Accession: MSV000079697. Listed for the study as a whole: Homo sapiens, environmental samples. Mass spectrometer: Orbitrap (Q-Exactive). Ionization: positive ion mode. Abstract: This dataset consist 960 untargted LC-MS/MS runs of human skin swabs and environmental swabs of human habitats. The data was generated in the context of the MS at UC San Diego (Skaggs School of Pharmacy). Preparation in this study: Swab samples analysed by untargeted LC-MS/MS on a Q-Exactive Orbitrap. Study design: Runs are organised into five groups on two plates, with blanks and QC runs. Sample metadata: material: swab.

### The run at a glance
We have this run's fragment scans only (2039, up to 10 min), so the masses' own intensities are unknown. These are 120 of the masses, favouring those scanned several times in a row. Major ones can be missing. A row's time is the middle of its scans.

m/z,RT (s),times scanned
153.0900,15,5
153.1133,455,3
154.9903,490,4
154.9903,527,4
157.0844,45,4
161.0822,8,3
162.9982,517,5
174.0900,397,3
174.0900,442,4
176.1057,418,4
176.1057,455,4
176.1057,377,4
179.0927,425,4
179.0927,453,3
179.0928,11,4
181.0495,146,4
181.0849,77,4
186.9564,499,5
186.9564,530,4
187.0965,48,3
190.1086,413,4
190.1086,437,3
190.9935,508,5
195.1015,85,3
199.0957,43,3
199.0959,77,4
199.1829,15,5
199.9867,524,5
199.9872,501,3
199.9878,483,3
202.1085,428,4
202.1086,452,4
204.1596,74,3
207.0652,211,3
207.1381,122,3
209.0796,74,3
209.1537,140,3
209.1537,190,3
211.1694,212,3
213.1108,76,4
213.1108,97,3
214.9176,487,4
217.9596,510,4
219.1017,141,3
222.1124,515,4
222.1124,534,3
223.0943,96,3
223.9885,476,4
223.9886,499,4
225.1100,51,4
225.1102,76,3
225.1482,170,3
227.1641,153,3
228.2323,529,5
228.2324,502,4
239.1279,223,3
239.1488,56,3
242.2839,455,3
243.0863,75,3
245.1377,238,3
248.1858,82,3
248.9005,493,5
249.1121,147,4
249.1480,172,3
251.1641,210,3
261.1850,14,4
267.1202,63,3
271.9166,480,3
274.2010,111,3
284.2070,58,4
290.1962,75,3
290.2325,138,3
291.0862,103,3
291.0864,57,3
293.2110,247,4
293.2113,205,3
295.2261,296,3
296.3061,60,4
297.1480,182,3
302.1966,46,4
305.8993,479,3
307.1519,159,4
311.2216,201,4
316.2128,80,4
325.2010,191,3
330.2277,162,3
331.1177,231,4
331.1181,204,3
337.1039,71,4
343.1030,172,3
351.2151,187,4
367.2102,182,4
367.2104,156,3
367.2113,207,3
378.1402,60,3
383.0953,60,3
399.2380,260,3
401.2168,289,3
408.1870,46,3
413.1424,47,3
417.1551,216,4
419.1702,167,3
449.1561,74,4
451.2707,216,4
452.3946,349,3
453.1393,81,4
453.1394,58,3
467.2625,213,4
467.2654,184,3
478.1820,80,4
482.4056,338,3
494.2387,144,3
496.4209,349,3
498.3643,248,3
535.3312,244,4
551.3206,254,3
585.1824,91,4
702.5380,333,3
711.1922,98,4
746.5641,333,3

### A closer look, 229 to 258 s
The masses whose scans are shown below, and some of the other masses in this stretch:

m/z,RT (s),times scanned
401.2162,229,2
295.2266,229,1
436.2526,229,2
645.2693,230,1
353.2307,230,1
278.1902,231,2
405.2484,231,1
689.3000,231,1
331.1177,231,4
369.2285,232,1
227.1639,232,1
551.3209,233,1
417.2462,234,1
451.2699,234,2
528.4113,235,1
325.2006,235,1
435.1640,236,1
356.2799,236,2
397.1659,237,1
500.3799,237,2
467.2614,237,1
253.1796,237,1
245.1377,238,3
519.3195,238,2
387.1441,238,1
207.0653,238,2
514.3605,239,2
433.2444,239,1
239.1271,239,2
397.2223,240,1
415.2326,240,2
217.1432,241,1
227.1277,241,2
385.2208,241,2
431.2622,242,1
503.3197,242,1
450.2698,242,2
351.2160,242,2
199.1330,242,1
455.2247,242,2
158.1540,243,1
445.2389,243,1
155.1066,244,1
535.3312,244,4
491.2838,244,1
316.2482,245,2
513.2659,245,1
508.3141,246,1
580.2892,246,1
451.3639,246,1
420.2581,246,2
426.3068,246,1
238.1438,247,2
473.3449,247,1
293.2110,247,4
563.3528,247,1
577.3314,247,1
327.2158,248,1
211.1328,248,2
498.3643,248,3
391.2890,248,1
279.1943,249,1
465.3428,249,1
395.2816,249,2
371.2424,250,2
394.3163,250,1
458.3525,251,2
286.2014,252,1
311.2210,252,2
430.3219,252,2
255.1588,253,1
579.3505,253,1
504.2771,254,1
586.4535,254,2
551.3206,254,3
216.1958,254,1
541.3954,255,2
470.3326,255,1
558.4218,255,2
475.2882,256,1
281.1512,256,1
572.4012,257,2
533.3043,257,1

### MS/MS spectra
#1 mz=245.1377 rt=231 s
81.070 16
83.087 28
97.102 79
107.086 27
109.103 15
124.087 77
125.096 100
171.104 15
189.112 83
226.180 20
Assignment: Ranked ion formulas (unconfirmed): C12H21O5+ 0.71. The first would be C12H20O5 as [M+H]+. Assuming C12H21O5+: peaks explained: 189.112 C9H17O4+, 107.086 C8H11+, 97.102 C7H13+, 81.070 C6H9+.

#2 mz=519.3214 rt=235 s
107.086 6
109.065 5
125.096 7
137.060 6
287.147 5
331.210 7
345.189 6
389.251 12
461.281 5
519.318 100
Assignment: Ranked ion formulas (unconfirmed): C24H47N4O6S+ 0.13. Fragments with one fitting formula: 109.065 C7H9O+, 107.086 C8H11+.

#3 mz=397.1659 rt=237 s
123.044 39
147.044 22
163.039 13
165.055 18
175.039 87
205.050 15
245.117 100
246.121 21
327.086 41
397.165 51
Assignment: Tentative composition C23H25O6+.
Annotated peaks: 123.044 C7H7O2+; 147.044 C9H7O2+; 163.039 C9H7O3+; 165.055 C9H9O3+; 175.039 C10H7O3+; 205.050 C11H9O4+ (loss of C12H16O2); 245.117 C15H17O3+ (loss of C8H8O3); 327.086 C18H15O6+ (loss of C5H10); 397.165 C23H25O6+ (precursor)

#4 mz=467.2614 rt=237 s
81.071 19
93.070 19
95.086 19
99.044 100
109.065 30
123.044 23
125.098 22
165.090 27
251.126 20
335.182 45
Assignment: Fragments with one fitting formula: 123.044 C7H7O2+, 109.065 C7H9O+, 99.044 C5H7O2+, 95.086 C7H11+, 93.070 C7H9+.

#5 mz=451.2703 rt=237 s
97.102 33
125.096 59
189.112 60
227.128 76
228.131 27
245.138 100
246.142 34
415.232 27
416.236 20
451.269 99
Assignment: Fragments with one fitting formula: 97.102 C7H13+.

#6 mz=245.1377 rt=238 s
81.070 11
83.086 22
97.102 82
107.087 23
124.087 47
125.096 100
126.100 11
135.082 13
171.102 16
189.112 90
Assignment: Ranked ion formulas (unconfirmed): C12H21O5+ 0.83. The first would be C12H20O5 as [M+H]+. Assuming C12H21O5+: assigned product ions: 189.112 C9H17O4+, 171.102 C9H15O3+, 97.102 C7H13+, 83.086 C6H11+, 81.070 C6H9+. Precursor loses C6H10O5 to 83.086.

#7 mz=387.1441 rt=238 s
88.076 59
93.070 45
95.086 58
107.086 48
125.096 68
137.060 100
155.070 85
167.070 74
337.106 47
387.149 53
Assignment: Fragments with one fitting formula: 155.070 C8H11O3+, 107.086 C8H11+, 95.086 C7H11+, 93.070 C7H9+, 88.076 C4H10NO+.

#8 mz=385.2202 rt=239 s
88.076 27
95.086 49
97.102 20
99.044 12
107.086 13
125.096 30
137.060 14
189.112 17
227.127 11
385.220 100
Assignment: Tentative composition C20H33O7+. Another ion of the same compound would help confirm this.
Annotated peaks: 95.086 C7H11+; 97.102 C7H13+; 99.044 C5H7O2+; 107.086 C8H11+; 137.060 C8H9O2+; 189.112 C9H17O4+ (loss of C11H16O3); 227.127 C12H19O4+ (loss of C8H14O3); 385.220 C20H33O7+ (precursor)

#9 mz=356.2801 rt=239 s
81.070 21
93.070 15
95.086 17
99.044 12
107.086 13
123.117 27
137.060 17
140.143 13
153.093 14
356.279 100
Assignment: Tentative composition C20H38NO4+. This scan alone may not settle the call.
Annotated peaks: 81.070 C6H9+; 93.070 C7H9+; 95.086 C7H11+; 99.044 C5H7O2+; 107.086 C8H11+; 123.117 C9H15+; 137.060 C8H9O2+; 356.279 C20H38NO4+ (precursor)

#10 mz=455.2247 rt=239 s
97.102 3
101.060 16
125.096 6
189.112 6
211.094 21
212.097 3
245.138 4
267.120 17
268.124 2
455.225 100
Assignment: Tentative composition C21H36NaO9+.
Annotated peaks: 97.102 C7H13+; 101.060 C5H9O2+; 189.112 C9H17O4+; 211.094 C9H16NaO4+; 245.138 C12H21O5+; 267.120 C12H20NaO5+ (loss of C9H16O4); 455.225 C21H36NaO9+ (precursor)

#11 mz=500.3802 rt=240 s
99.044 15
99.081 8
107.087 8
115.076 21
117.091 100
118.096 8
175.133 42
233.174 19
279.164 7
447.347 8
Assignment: [M+NH4]+ of C24H50O9, probably PPG (8), CC(O)COC(C)COC(C)COC(C)COC(C)COC(C)COC(C)COC(C)CO.
Candidates for C24H50O9 [M+NH4]+, with the chance of each: 0.72 PPG (8), CC(O)COC(C)COC(C)COC(C)COC(C)COC(C)COC(C)COC(C)CO; 0.05 OCCCOCCCOCCCOCCCOCCCOCCCOCCCOCCCO; 0.04 CC(O)COC(C)COC(C)COC(C)COCC(C)OCC(C)OCC(C)OCC(C)O; 0.19 other
Annotated peaks: 99.044 C5H7O2+; 99.081 C6H11O+; 115.076 C6H11O2+; 117.091 C6H13O2+; 175.133 C9H19O3+; 233.174 C12H25O4+

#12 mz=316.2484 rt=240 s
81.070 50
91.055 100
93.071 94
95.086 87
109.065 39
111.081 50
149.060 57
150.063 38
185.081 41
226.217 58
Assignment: Tentative composition C17H34NO4+.

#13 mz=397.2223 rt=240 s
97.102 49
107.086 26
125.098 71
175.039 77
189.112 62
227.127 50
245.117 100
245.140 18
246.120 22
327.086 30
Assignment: Fragments with one fitting formula: 107.086 C8H11+, 97.102 C7H13+.

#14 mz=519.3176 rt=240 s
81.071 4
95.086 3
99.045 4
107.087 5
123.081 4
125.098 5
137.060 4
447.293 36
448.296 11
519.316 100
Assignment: Fragments with one fitting formula: 99.045 C5H7O2+, 95.086 C7H11+, 81.071 C6H9+.

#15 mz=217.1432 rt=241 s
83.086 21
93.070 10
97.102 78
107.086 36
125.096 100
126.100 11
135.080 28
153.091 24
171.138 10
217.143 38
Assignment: [M+H]+ of C11H20O4; best candidate, uncertain: azelaic acid monoethyl ester, CCOC(=O)CCCCCCCC(=O)O.
Candidates for C11H20O4 [M+H]+, with the chance of each: 0.55 azelaic acid monoethyl ester, CCOC(=O)CCCCCCCC(=O)O; 0.03 Undecanedioic acid, O=C(O)CCCCCCCCCC(=O)O; 0.42 other
Annotated peaks: 83.086 C6H11+ (loss of C5H10O4); 93.070 C7H9+; 97.102 C7H13+ (loss of C4H8O4); 107.086 C8H11+; 153.091 C9H13O2+; 171.138 C10H19O2+ (loss of CH2O2); 217.143 C11H21O4+ (precursor)

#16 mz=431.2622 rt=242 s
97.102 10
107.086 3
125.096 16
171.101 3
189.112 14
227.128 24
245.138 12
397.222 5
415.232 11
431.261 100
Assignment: Ranked ion formulas (unconfirmed): C22H39O8+ 0.29. Fragments with one fitting formula: 107.086 C8H11+, 97.102 C7H13+.

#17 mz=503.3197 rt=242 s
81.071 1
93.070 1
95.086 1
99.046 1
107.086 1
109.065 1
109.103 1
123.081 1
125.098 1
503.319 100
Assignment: Tentative composition C24H48NaO9+. Another ion of the same compound would help confirm this.

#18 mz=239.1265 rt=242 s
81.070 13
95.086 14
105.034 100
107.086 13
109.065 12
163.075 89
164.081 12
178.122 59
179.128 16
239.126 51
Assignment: Fragments with one fitting formula: 109.065 C7H9O+, 107.086 C8H11+, 95.086 C7H11+, 81.070 C6H9+.

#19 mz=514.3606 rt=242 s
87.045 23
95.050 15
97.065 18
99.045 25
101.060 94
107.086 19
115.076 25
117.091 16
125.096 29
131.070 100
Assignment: Ion C24H52NO10+, likely [M+NH4]+ of C24H48O10; structure open. This scan alone may not settle the call.
Candidates for C24H48O10 [M+NH4]+, with the chance of each: 0.09 CC(O)COC(C)COC(C)COC(C)COC(C)COC(C)COC(C)COC(C)C(=O)O (in silico); 0.05 CC(O)COC(C)COC(C)COC(C)C(=O)OC(C)COC(C)COC(C)COC(C)CO; 0.04 CC(O)COC(C)COC(C)COC(C)COC(C)COC(C)COC(C)COCCC(=O)O; 0.82 other
Annotated peaks: 87.045 C4H7O2+; 95.050 C6H7O+; 97.065 C6H9O+; 99.045 C5H7O2+; 101.060 C5H9O2+; 107.086 C8H11+; 115.076 C6H11O2+; 117.091 C6H13O2+; 131.070 C6H11O3+

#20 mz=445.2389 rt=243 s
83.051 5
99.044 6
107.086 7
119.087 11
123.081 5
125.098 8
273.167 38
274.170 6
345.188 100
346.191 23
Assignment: Fragments with one fitting formula: 107.086 C8H11+, 99.044 C5H7O2+.

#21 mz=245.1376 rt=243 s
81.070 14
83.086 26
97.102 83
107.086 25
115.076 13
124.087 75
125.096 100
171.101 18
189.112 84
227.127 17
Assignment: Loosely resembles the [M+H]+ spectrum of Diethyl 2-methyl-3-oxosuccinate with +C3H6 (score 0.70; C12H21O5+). Ranked ion formulas (unconfirmed): C12H21O5+ 0.81. The first would be C12H20O5 as [M+H]+. Assuming C12H21O5+: assigned product ions: 227.127 C12H19O4+, 189.112 C9H17O4+, 171.101 C9H15O3+, 115.076 C6H11O2+, 107.086 C8H11+, 97.102 C7H13+, 83.086 C6H11+, 81.070 C6H9+. Precursor loses H2O to 227.127, C6H10O5 to 83.086.

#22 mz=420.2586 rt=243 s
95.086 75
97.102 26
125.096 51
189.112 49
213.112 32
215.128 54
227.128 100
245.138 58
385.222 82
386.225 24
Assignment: Tentative composition C20H38NO8+.
Annotated peaks: 95.086 C7H11+; 97.102 C7H13+; 189.112 C9H17O4+; 213.112 C11H17O4+; 215.128 C11H19O4+; 227.128 C12H19O4+ (loss of C8H19NO4); 245.138 C12H21O5+ (loss of C8H17NO3); 385.222 C20H33O7+ (loss of H2O + NH3)

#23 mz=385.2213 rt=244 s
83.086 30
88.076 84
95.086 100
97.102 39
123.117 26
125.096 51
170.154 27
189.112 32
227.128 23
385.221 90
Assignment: Fragments with one fitting formula: 170.154 C10H20NO+, 123.117 C9H15+, 97.102 C7H13+, 95.086 C7H11+, 88.076 C4H10NO+, 83.086 C6H11+.

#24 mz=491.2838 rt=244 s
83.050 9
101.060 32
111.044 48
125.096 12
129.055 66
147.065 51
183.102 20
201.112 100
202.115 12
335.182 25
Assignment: [M+H]+ of C24H42O10; best candidate, uncertain: O=C(CCCCC(=O)OCCCCOC(=O)CCCCC(=O)OCCCCO)OCCCCO.
Candidates for C24H42O10 [M+H]+, with the chance of each: 0.68 O=C(CCCCC(=O)OCCCCOC(=O)CCCCC(=O)OCCCCO)OCCCCO; 0.32 other
Annotated peaks: 83.050 C5H7O+; 101.060 C5H9O2+; 111.044 C6H7O2+; 129.055 C6H9O3+; 147.065 C6H11O4+; 183.102 C10H15O3+; 201.112 C10H17O4+

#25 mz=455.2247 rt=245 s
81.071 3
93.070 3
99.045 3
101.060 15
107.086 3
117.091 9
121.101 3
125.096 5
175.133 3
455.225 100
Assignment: Tentative composition C21H36NaO9+.
Annotated peaks: 93.070 C7H9+; 99.045 C5H7O2+; 101.060 C5H9O2+; 107.086 C8H11+; 117.091 C6H13O2+; 121.101 C9H13+; 175.133 C9H19O3+; 455.225 C21H36NaO9+ (precursor)

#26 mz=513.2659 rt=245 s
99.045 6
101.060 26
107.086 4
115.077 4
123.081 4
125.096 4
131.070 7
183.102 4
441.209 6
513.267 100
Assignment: Comes out with scan 24, and the two masses fit one molecule, C24H42O10, as [M+H]+ there and [M+Na]+ here. [M+Na]+ of C24H42O10; best candidate, uncertain: O=C(CCCCC(=O)OCCCCOC(=O)CCCCC(=O)OCCCCO)OCCCCO. Another ion of the same compound would help confirm this.
Annotated peaks: 99.045 C5H7O2+; 101.060 C5H9O2+; 107.086 C8H11+; 131.070 C6H11O3+; 183.102 C10H15O3+; 441.209 C20H34NaO9+ (loss of C4H8O); 513.267 C24H42NaO10+ (precursor)

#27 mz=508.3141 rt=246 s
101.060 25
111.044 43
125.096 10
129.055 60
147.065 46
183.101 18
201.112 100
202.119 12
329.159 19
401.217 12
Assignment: [M+NH4]+ of C24H42O10, probably O=C(CCCCC(=O)OCCCCOC(=O)CCCCC(=O)OCCCCO)OCCCCO.
Candidates for C24H42O10 [M+NH4]+, with the chance of each: 0.74 O=C(CCCCC(=O)OCCCCOC(=O)CCCCC(=O)OCCCCO)OCCCCO; 0.26 other
Annotated peaks: 101.060 C5H9O2+; 111.044 C6H7O2+; 129.055 C6H9O3+; 147.065 C6H11O4+; 183.101 C10H15O3+; 201.112 C10H17O4+

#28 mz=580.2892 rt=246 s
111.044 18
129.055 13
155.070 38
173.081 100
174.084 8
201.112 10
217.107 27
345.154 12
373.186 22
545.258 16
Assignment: Fragments with one fitting formula: 155.070 C8H11O3+, 129.055 C6H9O3+, 111.044 C6H7O2+.

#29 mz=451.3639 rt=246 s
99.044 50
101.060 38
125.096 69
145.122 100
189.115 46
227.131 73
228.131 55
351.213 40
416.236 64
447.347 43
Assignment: Fragments with one fitting formula: 145.122 C8H17O2+, 101.060 C5H9O2+, 99.044 C5H7O2+.

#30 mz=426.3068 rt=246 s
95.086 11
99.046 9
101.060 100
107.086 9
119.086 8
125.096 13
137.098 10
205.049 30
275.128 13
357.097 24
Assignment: Fragments with one fitting formula: 119.086 C9H11+, 107.086 C8H11+, 101.060 C5H9O2+, 95.086 C7H11+.

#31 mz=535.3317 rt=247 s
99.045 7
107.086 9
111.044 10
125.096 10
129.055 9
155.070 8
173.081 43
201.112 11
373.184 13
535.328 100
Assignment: Ranked ion formulas (unconfirmed): C28H47N4O4S+ 0.31. Fragments with one fitting formula: 155.070 C8H11O3+, 129.055 C6H9O3+, 111.044 C6H7O2+, 107.086 C8H11+, 99.045 C5H7O2+.

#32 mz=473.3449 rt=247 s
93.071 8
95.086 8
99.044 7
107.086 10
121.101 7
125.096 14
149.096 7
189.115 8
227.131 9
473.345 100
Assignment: Fragments with one fitting formula: 149.096 C10H13O+, 121.101 C9H13+, 107.086 C8H11+, 99.044 C5H7O2+, 95.086 C7H11+.

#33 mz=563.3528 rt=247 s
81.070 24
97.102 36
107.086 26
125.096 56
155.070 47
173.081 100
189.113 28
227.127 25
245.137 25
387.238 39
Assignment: Tentative composition C30H52NaO8+. Another ion of the same compound would help confirm this.
Annotated peaks: 81.070 C6H9+; 97.102 C7H13+; 107.086 C8H11+; 155.070 C8H11O3+; 173.081 C8H13O4+; 227.127 C12H19O4+; 245.137 C10H22NaO5+; 387.238 C20H35O7+ (loss of C10H17NaO)

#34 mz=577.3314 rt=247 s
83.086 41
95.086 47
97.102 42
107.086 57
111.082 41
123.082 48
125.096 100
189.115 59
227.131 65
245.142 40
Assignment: Fragments with one fitting formula: 107.086 C8H11+, 97.102 C7H13+, 95.086 C7H11+, 83.086 C6H11+.

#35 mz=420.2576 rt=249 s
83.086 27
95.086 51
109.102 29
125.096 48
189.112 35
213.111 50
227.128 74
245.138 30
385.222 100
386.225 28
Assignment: Tentative composition C20H38NO8+.
Annotated peaks: 83.086 C6H11+; 95.086 C7H11+; 109.102 C8H13+; 189.112 C9H17O4+; 213.111 C11H17O4+; 227.128 C12H19O4+ (loss of C8H19NO4); 245.138 C12H21O5+ (loss of C8H17NO3); 385.222 C20H33O7+ (loss of H2O + NH3)

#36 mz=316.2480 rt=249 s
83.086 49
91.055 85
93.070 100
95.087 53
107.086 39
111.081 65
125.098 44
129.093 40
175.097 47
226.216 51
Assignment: Tentative composition C17H34NO4+.
Annotated peaks: 83.086 C6H11+; 91.055 C7H7+; 93.070 C7H9+; 107.086 C8H11+; 111.081 C7H11O+; 175.097 C8H15O4+ (loss of C9H19N); 226.216 C14H28NO+ (loss of C3H6O3)

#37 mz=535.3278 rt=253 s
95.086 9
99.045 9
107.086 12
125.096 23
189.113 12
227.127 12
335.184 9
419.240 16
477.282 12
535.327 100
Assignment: Fragments with one fitting formula: 107.086 C8H11+, 99.045 C5H7O2+, 95.086 C7H11+.

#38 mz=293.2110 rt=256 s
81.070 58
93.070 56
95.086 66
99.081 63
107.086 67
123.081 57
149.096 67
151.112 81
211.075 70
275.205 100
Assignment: Fragments with one fitting formula: 151.112 C10H15O+, 149.096 C10H13O+, 107.086 C8H11+, 99.081 C6H11O+, 95.086 C7H11+, 93.070 C7H9+, 81.070 C6H9+.

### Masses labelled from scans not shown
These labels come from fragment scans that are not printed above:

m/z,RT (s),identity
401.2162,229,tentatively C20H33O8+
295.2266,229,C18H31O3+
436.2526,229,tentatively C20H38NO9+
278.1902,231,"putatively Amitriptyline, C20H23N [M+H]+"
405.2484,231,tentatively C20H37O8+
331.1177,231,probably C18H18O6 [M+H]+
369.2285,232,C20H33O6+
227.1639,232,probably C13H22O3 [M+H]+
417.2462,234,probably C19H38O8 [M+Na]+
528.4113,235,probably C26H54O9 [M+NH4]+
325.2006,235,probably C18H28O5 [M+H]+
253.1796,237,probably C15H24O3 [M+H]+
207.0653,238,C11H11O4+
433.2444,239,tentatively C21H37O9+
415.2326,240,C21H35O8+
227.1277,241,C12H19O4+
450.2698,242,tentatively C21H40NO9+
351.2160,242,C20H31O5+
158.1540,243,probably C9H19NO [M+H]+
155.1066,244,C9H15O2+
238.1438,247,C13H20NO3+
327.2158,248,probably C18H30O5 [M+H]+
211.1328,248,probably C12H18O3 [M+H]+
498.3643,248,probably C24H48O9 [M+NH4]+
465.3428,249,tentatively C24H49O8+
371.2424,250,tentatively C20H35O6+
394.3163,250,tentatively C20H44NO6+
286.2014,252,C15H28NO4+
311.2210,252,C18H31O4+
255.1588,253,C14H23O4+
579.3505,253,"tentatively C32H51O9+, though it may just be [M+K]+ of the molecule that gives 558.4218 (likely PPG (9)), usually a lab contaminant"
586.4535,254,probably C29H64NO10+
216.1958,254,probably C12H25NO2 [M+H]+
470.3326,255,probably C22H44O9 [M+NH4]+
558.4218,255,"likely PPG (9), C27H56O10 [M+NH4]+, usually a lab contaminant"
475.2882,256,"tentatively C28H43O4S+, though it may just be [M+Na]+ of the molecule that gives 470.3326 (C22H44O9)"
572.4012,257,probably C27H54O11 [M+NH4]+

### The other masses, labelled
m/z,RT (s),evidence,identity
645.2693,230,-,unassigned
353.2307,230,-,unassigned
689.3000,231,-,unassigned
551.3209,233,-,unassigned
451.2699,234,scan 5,unassigned
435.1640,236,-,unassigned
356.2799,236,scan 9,tentatively C20H38NO4+
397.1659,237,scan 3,tentatively C23H25O6+
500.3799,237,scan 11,"likely PPG (8), C24H50O9 [M+NH4]+, usually a lab contaminant"
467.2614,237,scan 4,unassigned
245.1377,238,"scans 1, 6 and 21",unassigned
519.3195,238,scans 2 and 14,unassigned
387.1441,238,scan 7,unassigned
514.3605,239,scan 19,probably C24H48O10 [M+NH4]+
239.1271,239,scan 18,unassigned
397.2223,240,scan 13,unassigned
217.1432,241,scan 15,"tentatively azelaic acid monoethyl ester, C11H20O4 [M+H]+"
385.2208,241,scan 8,tentatively C20H33O7+
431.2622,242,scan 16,unassigned
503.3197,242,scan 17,tentatively C24H48NaO9+
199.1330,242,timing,probably [M+H-H2O]+ of the molecule that gives 217.1432 (tentatively azelaic acid monoethyl ester)
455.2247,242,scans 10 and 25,tentatively C21H36NaO9+
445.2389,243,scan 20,unassigned
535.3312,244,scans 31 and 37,unassigned
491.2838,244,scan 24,"tentatively O=C(CCCCC(=O)OCCCCOC(=O)CCCCC(=O)OCCCCO)OCCCCO, C24H42O10 [M+H]+, usually a lab contaminant"
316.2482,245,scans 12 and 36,tentatively C17H34NO4+
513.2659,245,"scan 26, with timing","probably [M+Na]+ of the molecule that gives 491.2838 (C24H42O10), usually a lab contaminant"
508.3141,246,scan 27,"likely O=C(CCCCC(=O)OCCCCOC(=O)CCCCC(=O)OCCCCO)OCCCCO, C24H42O10 [M+NH4]+, usually a lab contaminant"
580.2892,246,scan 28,unassigned
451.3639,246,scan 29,unassigned
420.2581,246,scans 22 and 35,tentatively C20H38NO8+
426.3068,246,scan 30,unassigned
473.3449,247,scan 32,unassigned
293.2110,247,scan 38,unassigned
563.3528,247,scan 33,tentatively C30H52NaO8+
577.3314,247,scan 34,unassigned
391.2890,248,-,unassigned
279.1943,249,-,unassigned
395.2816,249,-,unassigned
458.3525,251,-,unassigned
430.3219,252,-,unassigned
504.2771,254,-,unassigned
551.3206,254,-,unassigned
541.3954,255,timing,"probably [M+H]+ of the molecule that gives 558.4218 (likely PPG (9)), usually a lab contaminant"
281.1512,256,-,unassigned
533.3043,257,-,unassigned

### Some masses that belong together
- At 241 s, 2 masses probably come from one molecule, tentatively azelaic acid monoethyl ester (C11H20O4): 217.1432 [M+H]+ and 199.1330 [M+H-H2O]+.
- At 244 s, 2 masses probably come from one molecule, tentatively O=C(CCCCC(=O)OCCCCOC(=O)CCCCC(=O)OCCCCO)OCCCCO (C24H42O10), usually a lab contaminant: 491.2838 [M+H]+ and 513.2659 [M+Na]+.
- At 255 s, 2 masses probably come from one molecule, likely PPG (9) (C27H56O10), usually a lab contaminant: 558.4218 [M+NH4]+ and 541.3954 [M+H]+.